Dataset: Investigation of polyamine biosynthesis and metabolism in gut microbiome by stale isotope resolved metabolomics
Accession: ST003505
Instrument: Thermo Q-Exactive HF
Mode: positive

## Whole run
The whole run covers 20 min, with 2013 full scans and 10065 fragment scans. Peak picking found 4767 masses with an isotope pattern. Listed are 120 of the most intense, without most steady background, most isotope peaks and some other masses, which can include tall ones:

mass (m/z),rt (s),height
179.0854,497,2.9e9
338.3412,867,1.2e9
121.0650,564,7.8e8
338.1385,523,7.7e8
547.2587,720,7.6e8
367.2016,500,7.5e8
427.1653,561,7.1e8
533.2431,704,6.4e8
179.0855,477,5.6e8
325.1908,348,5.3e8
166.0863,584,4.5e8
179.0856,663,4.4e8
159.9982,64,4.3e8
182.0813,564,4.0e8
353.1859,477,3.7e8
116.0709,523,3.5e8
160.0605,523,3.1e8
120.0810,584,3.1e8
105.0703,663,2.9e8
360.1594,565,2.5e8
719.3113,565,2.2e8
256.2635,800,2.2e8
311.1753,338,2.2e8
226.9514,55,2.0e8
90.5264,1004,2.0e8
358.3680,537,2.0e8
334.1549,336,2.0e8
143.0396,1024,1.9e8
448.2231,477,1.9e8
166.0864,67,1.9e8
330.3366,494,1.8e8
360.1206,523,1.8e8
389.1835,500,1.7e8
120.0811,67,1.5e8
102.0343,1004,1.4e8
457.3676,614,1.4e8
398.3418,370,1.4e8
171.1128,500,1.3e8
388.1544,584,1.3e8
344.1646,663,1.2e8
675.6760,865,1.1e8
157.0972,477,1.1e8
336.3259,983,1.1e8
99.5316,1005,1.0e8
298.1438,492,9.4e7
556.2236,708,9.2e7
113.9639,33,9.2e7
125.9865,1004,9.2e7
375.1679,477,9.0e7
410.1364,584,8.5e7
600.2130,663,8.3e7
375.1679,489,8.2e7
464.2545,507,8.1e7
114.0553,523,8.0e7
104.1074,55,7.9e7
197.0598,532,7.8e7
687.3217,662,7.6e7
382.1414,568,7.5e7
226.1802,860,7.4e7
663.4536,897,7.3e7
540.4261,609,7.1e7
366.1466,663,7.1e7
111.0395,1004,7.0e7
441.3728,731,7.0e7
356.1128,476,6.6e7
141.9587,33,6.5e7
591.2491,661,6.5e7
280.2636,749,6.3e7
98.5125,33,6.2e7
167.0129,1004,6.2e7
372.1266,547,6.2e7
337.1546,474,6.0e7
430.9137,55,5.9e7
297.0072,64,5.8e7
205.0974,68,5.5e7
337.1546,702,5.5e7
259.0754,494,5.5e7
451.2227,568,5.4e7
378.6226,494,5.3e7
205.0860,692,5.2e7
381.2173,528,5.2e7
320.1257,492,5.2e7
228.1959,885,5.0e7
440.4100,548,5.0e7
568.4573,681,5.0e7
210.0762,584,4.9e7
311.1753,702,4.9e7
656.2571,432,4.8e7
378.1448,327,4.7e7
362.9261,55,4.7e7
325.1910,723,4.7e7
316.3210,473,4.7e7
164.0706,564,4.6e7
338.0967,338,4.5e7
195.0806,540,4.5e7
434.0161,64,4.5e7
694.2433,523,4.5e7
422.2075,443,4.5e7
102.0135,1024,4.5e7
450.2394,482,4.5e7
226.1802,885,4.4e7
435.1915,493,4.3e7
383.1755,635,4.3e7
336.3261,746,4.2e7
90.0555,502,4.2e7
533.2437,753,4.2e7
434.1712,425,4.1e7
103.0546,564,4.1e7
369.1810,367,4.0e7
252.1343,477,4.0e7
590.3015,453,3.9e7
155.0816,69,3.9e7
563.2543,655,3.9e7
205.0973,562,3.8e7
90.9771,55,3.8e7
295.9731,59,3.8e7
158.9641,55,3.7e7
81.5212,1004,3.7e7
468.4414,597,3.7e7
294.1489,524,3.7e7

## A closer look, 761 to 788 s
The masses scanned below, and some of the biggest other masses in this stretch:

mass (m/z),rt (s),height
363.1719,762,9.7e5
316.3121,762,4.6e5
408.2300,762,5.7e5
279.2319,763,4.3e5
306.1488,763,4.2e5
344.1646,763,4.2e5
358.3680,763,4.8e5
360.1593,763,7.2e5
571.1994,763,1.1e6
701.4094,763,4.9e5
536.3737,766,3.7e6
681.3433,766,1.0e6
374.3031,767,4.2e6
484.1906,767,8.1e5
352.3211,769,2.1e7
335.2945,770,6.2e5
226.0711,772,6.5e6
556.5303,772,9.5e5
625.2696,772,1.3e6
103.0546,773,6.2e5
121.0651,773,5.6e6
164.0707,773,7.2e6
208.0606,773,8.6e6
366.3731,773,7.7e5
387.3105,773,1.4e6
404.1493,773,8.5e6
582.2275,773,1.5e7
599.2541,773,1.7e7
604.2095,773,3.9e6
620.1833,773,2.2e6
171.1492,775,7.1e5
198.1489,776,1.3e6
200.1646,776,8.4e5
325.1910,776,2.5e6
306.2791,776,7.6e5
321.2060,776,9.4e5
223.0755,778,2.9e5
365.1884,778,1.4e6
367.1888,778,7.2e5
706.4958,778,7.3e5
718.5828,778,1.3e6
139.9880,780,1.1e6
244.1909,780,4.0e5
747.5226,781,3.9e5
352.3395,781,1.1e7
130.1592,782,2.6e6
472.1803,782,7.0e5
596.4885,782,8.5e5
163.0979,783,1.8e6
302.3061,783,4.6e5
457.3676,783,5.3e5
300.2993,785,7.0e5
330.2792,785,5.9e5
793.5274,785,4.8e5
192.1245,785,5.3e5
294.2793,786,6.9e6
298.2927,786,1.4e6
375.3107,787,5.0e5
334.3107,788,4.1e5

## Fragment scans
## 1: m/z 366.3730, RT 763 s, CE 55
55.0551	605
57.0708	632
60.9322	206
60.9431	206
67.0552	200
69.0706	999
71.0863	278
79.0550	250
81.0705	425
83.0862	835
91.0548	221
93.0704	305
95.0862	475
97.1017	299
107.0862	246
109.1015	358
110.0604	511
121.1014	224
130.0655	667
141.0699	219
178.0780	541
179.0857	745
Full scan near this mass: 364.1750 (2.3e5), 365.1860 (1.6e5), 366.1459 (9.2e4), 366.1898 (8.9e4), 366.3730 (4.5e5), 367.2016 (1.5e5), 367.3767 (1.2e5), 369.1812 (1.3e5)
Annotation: Composition C24H48NO+; not identified further.
Annotated peaks: 55.0551: C4H7+ | 57.0708: C4H9+ | 67.0552: C5H7+ | 69.0706: C5H9+ | 71.0863: C5H11+ | 79.0550: C6H7+ | 81.0705: C6H9+ | 83.0862: C6H11+ | 91.0548: C7H7+ | 93.0704: C7H9+ | 95.0862: C7H11+ | 97.1017: C7H13+ | 107.0862: C8H11+ | 109.1015: C8H13+ | 121.1014: C9H13+

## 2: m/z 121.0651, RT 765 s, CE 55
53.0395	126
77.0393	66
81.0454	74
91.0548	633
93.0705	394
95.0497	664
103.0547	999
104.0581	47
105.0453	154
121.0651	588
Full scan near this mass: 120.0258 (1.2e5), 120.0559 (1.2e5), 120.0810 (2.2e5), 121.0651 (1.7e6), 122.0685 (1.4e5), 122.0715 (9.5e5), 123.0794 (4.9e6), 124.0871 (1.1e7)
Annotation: Composition C8H9O+; not identified further.
Annotated peaks: 53.0395: C4H5+ loss of C4H4O | 77.0393: C6H5+ loss of C2H4O | 91.0548: C7H7+ loss of CH2O | 93.0705: C7H9+ loss of CO | 95.0497: C6H7O+ loss of C2H2 | 103.0547: C8H7+ loss of H2O | 121.0651: C8H9O+ precursor

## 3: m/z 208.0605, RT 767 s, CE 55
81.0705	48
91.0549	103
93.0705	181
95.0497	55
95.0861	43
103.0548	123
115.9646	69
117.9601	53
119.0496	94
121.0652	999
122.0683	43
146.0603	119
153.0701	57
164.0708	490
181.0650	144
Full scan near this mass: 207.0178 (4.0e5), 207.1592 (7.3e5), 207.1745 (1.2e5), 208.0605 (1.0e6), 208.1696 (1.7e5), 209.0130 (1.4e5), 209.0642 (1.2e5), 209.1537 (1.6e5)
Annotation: Composition C10H10NO4+; not identified further.
Annotated peaks: 91.0549: C7H7+ | 93.0705: C7H9+ | 95.0497: C6H7O+ | 103.0548: C8H7+ | 119.0496: C8H7O+ loss of C2H3NO3 | 121.0652: C8H9O+ loss of C2HNO3 | 146.0603: C9H8NO+ loss of CH2O3 | 164.0708: C9H10NO2+ loss of CO2

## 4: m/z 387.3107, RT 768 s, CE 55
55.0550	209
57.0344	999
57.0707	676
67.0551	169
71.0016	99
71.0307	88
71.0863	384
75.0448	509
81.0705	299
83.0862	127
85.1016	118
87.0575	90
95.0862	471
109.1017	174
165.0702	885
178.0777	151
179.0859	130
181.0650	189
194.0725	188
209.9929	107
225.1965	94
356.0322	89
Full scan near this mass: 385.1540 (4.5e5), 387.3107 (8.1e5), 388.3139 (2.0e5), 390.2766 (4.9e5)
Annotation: Likely formula C22H42O5 ([M+H]+, ion C22H43O5+).
Annotated peaks: 55.0550: C4H7+ | 57.0344: C3H5O+ | 57.0707: C4H9+ | 67.0551: C5H7+ | 71.0863: C5H11+ | 75.0448: C3H7O2+ | 81.0705: C6H9+ | 83.0862: C6H11+ | 85.1016: C6H13+ | 95.0862: C7H11+ | 109.1017: C8H13+

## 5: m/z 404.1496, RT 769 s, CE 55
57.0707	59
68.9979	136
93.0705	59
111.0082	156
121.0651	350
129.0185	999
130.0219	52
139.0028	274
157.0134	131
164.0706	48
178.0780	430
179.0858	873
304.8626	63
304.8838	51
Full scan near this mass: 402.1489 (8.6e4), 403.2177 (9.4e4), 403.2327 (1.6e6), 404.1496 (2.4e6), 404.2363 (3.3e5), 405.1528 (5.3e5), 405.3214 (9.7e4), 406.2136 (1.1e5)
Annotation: Best ion formula, uncertain: C24H22NO5+.
Annotated peaks: 57.0707: C4H9+ | 68.9979: C3HO2+ | 93.0705: C7H9+ | 111.0082: C5H3O3+ | 121.0651: C8H9O+ | 129.0185: C5H5O4+ | 157.0134: C6H5O5+ | 164.0706: C9H10NO2+ | 178.0780: C14H10+• | 179.0858: C14H11+

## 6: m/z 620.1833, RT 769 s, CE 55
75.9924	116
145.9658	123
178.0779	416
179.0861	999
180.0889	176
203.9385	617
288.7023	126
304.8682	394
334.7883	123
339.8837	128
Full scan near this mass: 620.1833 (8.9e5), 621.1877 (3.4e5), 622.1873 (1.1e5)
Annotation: Best ion formula, uncertain: C38H31KNO5+. This ion alone may not settle the call. Much of the strong signal is not assigned to this ion.

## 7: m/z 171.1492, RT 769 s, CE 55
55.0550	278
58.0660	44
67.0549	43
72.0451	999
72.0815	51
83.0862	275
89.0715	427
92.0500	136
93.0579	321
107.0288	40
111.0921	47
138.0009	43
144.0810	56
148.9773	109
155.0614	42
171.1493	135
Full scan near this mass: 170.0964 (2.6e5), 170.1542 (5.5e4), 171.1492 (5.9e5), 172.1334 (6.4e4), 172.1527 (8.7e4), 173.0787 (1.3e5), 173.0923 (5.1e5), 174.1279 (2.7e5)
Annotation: Likely formula C9H18N2O ([M+H]+, ion C9H19N2O+).
Ranked candidates for C9H18N2O [M+H]+: 3-Cyclohexyl-1,1-dimethylurea, CN(C)C(=O)NC1CCCCC1 0.17 | none of these 0.83
Annotated peaks: 55.0550: C4H7+ | 58.0660: C3H8N+ | 67.0549: C5H7+ | 72.0451: C3H6NO+ loss of C6H13N | 72.0815: C4H10N+ loss of C5H9NO | 83.0862: C6H11+ loss of C3H8N2O | 89.0715: C3H9N2O+ loss of C6H10 | 92.0500: C6H6N+ | 93.0579: C6H7N+• | 111.0921: C6H11N2+ loss of C3H8O | 171.1493: C9H19N2O+ precursor

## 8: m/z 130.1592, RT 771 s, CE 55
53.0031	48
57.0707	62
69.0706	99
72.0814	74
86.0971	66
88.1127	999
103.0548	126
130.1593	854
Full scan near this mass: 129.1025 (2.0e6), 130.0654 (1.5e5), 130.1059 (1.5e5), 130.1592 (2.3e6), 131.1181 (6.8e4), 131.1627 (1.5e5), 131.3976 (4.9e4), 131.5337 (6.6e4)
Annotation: Composition C8H20N+; not identified further.
Annotated peaks: 57.0707: C4H9+ loss of C4H11N | 69.0706: C5H9+ | 72.0814: C4H10N+ loss of C4H10 | 86.0971: C5H12N+ loss of C3H8 | 88.1127: C5H14N+ loss of C3H6 | 130.1593: C8H20N+ precursor

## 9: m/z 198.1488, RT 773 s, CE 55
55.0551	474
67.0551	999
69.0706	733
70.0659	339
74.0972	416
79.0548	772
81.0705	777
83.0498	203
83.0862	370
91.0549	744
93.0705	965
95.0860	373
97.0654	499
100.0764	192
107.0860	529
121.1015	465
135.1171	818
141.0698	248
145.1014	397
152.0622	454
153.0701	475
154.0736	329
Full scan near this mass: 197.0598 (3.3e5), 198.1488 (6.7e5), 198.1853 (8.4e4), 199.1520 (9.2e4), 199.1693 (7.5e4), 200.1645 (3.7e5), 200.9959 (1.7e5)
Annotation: Composition C11H20NO2+; not identified further.
Annotated peaks: 55.0551: C4H7+ | 67.0551: C5H7+ | 69.0706: C5H9+ | 70.0659: C4H8N+ | 74.0972: C4H12N+ | 79.0548: C6H7+ | 81.0705: C6H9+ | 83.0498: C5H7O+ | 83.0862: C6H11+ | 91.0549: C7H7+ | 93.0705: C7H9+ | 95.0860: C7H11+ | 97.0654: C6H9O+ | 100.0764: C5H10NO+ loss of C6H10O | 107.0860: C8H11+ loss of C3H9NO2 | 121.1015: C9H13+ loss of C2H7NO2 | 135.1171: C10H15+ loss of CH5NO2 | 145.1014: C11H13+ loss of 2 H2O + NH3

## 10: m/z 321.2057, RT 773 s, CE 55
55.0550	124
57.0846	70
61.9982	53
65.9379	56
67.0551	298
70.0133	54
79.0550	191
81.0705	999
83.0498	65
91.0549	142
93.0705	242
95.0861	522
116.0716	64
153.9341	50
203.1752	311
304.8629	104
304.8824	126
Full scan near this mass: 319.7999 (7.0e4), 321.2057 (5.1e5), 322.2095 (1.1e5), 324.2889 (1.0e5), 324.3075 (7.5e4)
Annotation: Composition C19H29O4+; not identified further.
Annotated peaks: 55.0550: C4H7+ | 67.0551: C5H7+ | 79.0550: C6H7+ | 81.0705: C6H9+ | 83.0498: C5H7O+ | 91.0549: C7H7+ | 93.0705: C7H9+ | 95.0861: C7H11+

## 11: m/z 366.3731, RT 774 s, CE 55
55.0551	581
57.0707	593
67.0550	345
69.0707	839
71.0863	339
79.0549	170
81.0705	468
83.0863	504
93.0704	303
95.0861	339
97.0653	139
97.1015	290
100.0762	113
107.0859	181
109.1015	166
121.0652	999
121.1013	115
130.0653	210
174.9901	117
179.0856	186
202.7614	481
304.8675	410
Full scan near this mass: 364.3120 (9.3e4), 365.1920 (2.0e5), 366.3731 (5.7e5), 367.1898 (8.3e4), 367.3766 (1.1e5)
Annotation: Composition C24H48NO+; not identified further. Class: Fatty Acyls.
Annotated peaks: 55.0551: C4H7+ | 57.0707: C4H9+ | 67.0550: C5H7+ | 69.0707: C5H9+ | 71.0863: C5H11+ | 79.0549: C6H7+ | 81.0705: C6H9+ | 83.0863: C6H11+ | 93.0704: C7H9+ | 95.0861: C7H11+ | 97.0653: C6H9O+ | 97.1015: C7H13+ | 100.0762: C5H10NO+ | 107.0859: C8H11+ | 109.1015: C8H13+ | 121.1013: C9H13+

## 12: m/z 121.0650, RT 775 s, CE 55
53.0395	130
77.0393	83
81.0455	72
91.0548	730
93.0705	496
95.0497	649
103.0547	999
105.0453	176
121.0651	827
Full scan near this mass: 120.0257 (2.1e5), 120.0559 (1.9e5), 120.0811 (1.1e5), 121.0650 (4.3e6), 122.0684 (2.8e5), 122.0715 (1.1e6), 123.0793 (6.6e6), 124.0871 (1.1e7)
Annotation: Composition C8H9O+; not identified further.
Annotated peaks: 53.0395: C4H5+ loss of C4H4O | 77.0393: C6H5+ loss of C2H4O | 91.0548: C7H7+ loss of CH2O | 93.0705: C7H9+ loss of CO | 95.0497: C6H7O+ loss of C2H2 | 103.0547: C8H7+ loss of H2O | 121.0651: C8H9O+ precursor

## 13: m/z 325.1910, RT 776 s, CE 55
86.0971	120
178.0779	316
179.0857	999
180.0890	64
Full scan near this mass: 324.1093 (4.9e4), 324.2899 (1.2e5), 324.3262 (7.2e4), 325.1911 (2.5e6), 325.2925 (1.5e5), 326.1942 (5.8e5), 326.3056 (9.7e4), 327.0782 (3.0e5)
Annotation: Composition C20H25N2O2+; not identified further.
Annotated peaks: 86.0971: C5H12N+ | 178.0779: C14H10+• | 179.0857: C14H11+

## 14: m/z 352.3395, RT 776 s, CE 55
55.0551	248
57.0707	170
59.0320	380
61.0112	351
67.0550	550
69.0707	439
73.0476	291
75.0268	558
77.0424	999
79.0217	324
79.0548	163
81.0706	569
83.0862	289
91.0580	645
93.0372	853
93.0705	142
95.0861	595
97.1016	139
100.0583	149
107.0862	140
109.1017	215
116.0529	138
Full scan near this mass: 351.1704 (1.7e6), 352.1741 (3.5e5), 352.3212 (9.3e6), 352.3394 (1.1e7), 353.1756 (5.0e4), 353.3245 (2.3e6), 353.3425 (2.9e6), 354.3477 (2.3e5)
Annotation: Low-mass fragments fit 109.1017 C8H13+, 107.0862 C8H11+, 97.1016 C7H13+, 95.0861 C7H11+, 93.0705 C7H9+, 83.0862 C6H11+, 81.0706 C6H9+, 79.0548 C6H7+, 69.0707 C5H9+. No confident formula. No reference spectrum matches.

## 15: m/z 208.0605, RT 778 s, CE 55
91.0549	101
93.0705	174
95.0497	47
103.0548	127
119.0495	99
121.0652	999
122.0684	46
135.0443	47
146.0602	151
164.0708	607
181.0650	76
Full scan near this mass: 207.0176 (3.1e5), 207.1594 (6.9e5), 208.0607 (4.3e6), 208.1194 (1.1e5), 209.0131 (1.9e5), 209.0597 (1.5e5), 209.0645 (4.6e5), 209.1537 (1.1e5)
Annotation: Composition C10H10NO4+; not identified further.
Annotated peaks: 91.0549: C7H7+ | 93.0705: C7H9+ | 95.0497: C6H7O+ | 103.0548: C8H7+ | 119.0495: C8H7O+ loss of C2H3NO3 | 121.0652: C8H9O+ loss of C2HNO3 | 135.0443: C8H7O2+ loss of C2H3NO2 | 146.0602: C9H8NO+ loss of CH2O3 | 164.0708: C9H10NO2+ loss of CO2

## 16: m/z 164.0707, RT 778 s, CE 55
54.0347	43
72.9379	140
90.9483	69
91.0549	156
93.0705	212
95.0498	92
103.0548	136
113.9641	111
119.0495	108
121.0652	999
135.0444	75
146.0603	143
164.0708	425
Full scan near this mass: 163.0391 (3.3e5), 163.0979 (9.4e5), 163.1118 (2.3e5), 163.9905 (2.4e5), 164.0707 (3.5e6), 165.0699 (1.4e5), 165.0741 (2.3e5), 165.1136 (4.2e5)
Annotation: Comes out with scan 3, which has this ion among its fragments, so it may be a piece broken off in the ion source. Without that clue: Composition C9H10NO2+; not identified further.
Annotated peaks: 54.0347: C3H4N+ | 91.0549: C7H7+ loss of C2H3NO2 | 93.0705: C7H9+ loss of C2HNO2 | 95.0498: C6H7O+ loss of C3H3NO | 103.0548: C8H7+ loss of CH3NO2 | 119.0495: C8H7O+ loss of CH3NO | 121.0652: C8H9O+ loss of HNCO | 135.0444: C8H7O2+ loss of CH3N | 146.0603: C9H8NO+ loss of H2O | 164.0708: C9H10NO2+ precursor

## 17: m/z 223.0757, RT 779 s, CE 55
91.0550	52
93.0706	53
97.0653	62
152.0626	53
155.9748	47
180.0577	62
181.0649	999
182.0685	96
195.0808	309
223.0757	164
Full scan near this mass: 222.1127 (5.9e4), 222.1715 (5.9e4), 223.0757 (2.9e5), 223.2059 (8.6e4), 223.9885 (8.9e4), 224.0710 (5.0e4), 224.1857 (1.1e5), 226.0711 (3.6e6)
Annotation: Composition C15H11O2+; not identified further.
Annotated peaks: 91.0550: C7H7+ | 181.0649: C13H9O+ loss of C2H2O | 195.0808: C14H11O+ loss of CO | 223.0757: C15H11O2+ precursor

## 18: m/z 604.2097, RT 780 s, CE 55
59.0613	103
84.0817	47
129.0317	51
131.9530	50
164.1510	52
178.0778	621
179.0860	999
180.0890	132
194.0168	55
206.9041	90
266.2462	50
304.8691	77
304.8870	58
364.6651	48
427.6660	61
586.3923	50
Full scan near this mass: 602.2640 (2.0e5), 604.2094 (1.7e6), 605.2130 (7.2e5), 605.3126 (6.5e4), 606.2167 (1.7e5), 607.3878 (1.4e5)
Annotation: Comes out with scan 6, and together they fit one molecule, C38H31NO5, as [M+K]+ there and [M+Na]+ here. That would make the ion C38H31NNaO5+.
Annotated peaks: 84.0817: C5H10N+ | 129.0317: C7H6NaO+ | 178.0778: C14H10+• | 179.0860: C14H11+

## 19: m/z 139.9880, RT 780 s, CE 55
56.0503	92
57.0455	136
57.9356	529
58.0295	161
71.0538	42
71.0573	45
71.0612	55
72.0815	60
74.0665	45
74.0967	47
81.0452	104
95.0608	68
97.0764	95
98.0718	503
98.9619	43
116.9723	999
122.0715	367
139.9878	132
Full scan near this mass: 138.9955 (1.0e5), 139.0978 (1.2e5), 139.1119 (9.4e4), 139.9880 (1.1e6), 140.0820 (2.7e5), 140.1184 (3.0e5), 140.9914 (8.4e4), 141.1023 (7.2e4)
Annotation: No confident formula. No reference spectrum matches.

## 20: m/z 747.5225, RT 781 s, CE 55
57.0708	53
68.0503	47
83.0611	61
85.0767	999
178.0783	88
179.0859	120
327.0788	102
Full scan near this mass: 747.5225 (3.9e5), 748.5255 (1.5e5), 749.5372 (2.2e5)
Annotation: Low-mass fragments fit 85.0767 C4H9N2+, 83.0611 C4H7N2+. Tentative formulas, best first: C46H72N2O4P+, score 0.12; C35H75N2O14+, score 0.10. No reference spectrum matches.

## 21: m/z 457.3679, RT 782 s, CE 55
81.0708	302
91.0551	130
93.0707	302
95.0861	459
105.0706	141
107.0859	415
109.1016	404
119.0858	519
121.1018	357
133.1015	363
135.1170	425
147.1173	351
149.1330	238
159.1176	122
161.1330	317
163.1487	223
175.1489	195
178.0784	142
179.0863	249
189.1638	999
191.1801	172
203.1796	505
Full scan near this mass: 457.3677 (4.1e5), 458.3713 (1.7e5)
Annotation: Likely formula C30H48O3 ([M+H]+, ion C30H49O3+). Class: Prenol lipids.
Annotated peaks: 81.0708: C6H9+ | 91.0551: C7H7+ | 93.0707: C7H9+ | 95.0861: C7H11+ | 105.0706: C8H9+ | 107.0859: C8H11+ | 109.1016: C8H13+ | 119.0858: C9H11+ | 121.1018: C9H13+ | 133.1015: C10H13+ | 135.1170: C10H15+ | 147.1173: C11H15+ | 149.1330: C11H17+ | 159.1176: C12H15+ | 161.1330: C12H17+ | 163.1487: C12H19+ | 175.1489: C13H19+ | 178.0784: C14H10+• | 179.0863: C14H11+ | 189.1638: C14H21+ | 191.1801: C14H23+ | 203.1796: C15H23+

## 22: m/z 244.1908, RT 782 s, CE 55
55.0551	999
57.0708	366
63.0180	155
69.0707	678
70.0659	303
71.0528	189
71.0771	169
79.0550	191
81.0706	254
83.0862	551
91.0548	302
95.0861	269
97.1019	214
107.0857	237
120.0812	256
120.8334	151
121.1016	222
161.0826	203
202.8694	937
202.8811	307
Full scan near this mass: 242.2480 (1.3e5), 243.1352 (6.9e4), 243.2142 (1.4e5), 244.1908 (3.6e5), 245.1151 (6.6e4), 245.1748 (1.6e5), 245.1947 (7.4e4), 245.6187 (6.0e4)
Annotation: Composition C13H26NO3+; not identified further.
Annotated peaks: 55.0551: C4H7+ | 57.0708: C4H9+ | 69.0707: C5H9+ | 70.0659: C4H8N+ | 79.0550: C6H7+ | 81.0706: C6H9+ | 83.0862: C6H11+ | 91.0548: C7H7+ | 95.0861: C7H11+ | 97.1019: C7H13+ | 107.0857: C8H11+ | 120.0812: C8H10N+ | 121.1016: C9H13+

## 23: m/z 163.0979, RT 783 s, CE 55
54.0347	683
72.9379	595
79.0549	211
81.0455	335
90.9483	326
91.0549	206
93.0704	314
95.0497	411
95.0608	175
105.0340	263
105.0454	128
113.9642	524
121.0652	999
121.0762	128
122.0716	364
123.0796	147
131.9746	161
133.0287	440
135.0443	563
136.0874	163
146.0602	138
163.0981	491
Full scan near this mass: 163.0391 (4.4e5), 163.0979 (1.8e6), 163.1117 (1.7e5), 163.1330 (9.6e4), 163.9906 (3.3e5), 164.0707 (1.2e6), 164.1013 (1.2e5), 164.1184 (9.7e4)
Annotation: Composition C8H11N4+; not identified further. Much of the strong signal is not assigned to this ion.

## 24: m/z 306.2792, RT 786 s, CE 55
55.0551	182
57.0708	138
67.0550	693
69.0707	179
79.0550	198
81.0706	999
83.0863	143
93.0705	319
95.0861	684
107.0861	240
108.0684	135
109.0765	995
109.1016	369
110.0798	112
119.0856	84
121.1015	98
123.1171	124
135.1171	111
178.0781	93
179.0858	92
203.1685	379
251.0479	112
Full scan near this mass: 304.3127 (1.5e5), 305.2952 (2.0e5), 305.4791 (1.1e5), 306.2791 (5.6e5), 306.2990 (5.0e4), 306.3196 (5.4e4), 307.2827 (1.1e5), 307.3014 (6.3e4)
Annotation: Best ion formula, uncertain: C20H36NO+.
Annotated peaks: 55.0551: C4H7+ | 57.0708: C4H9+ | 67.0550: C5H7+ | 69.0707: C5H9+ | 79.0550: C6H7+ | 81.0706: C6H9+ | 83.0863: C6H11+ | 93.0705: C7H9+ | 95.0861: C7H11+ | 107.0861: C8H11+ | 109.1016: C8H13+ | 119.0856: C9H11+ | 121.1015: C9H13+ | 123.1171: C9H15+ | 135.1171: C10H15+ | 203.1685: C14H21N+•

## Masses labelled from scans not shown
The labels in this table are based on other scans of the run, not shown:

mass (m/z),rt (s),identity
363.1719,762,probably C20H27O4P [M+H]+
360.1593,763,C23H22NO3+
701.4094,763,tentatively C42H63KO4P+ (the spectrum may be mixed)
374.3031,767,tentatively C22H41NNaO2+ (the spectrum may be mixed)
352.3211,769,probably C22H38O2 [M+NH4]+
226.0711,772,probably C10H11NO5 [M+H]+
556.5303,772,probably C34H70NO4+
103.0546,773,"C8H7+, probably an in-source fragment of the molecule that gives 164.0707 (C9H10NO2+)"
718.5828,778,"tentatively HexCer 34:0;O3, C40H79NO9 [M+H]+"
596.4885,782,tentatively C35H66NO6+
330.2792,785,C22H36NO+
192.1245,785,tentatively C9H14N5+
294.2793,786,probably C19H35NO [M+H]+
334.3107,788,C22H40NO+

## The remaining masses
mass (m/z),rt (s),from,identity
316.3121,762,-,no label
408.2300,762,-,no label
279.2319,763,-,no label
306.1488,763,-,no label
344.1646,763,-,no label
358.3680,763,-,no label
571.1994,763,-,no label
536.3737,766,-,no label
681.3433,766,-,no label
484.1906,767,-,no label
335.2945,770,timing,probably [M+H]+ of the molecule that gives 352.3211 (C22H38O2)
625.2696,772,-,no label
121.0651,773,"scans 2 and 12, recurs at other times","C8H9O+ (perhaps background, or a peak's tail)"
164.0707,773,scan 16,C9H10NO2+
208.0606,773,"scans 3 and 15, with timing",probably [M+H-H2O]+ of the molecule that gives 226.0711 (C10H11NO5)
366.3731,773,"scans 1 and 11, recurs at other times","C24H48NO+ (perhaps background, or a peak's tail)"
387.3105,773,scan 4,probably C22H42O5 [M+H]+
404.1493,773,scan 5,tentatively C24H22NO5+
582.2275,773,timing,probably [M+H]+ of the molecule that gives 604.2095 (C38H31NO5)
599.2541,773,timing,probably [M+NH4]+ of the molecule that gives 604.2095 (C38H31NO5)
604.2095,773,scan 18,probably C38H31NO5 [M+Na]+
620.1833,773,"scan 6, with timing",probably [M+K]+ of the molecule that gives 604.2095 (C38H31NO5)
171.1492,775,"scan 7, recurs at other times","probably C9H18N2O [M+H]+ (perhaps background, or a peak's tail)"
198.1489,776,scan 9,C11H20NO2+
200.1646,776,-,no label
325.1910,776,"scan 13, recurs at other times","C20H25N2O2+ (perhaps background, or a peak's tail)"
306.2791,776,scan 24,tentatively C20H36NO+
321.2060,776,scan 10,C19H29O4+
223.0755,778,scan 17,C15H11O2+
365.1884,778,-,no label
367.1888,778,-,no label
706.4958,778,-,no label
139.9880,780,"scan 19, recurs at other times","no label (perhaps background, or a peak's tail)"
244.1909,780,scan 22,C13H26NO3+
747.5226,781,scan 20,no label
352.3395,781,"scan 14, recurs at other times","no label (perhaps background, or a peak's tail)"
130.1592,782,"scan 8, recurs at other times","C8H20N+ (perhaps background, or a peak's tail)"
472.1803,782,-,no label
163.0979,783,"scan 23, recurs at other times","probably C8H11N4+ (the spectrum may be mixed) (perhaps background, or a peak's tail)"
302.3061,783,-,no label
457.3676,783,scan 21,probably C30H48O3 [M+H]+
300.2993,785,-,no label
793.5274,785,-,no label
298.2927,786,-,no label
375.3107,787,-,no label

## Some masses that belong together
- At 769 s, 2 masses probably come from one molecule, C22H38O2: 352.3211 [M+NH4]+ and 335.2945 [M+H]+.
- At 772 s, 2 masses probably come from one molecule, C10H11NO5: 226.0711 [M+H]+ and 208.0606 [M+H-H2O]+.
- At 773 s, 4 masses probably come from one molecule, C38H31NO5: 604.2095 [M+Na]+, 582.2275 [M+H]+, 599.2541 [M+NH4]+ and 620.1833 [M+K]+.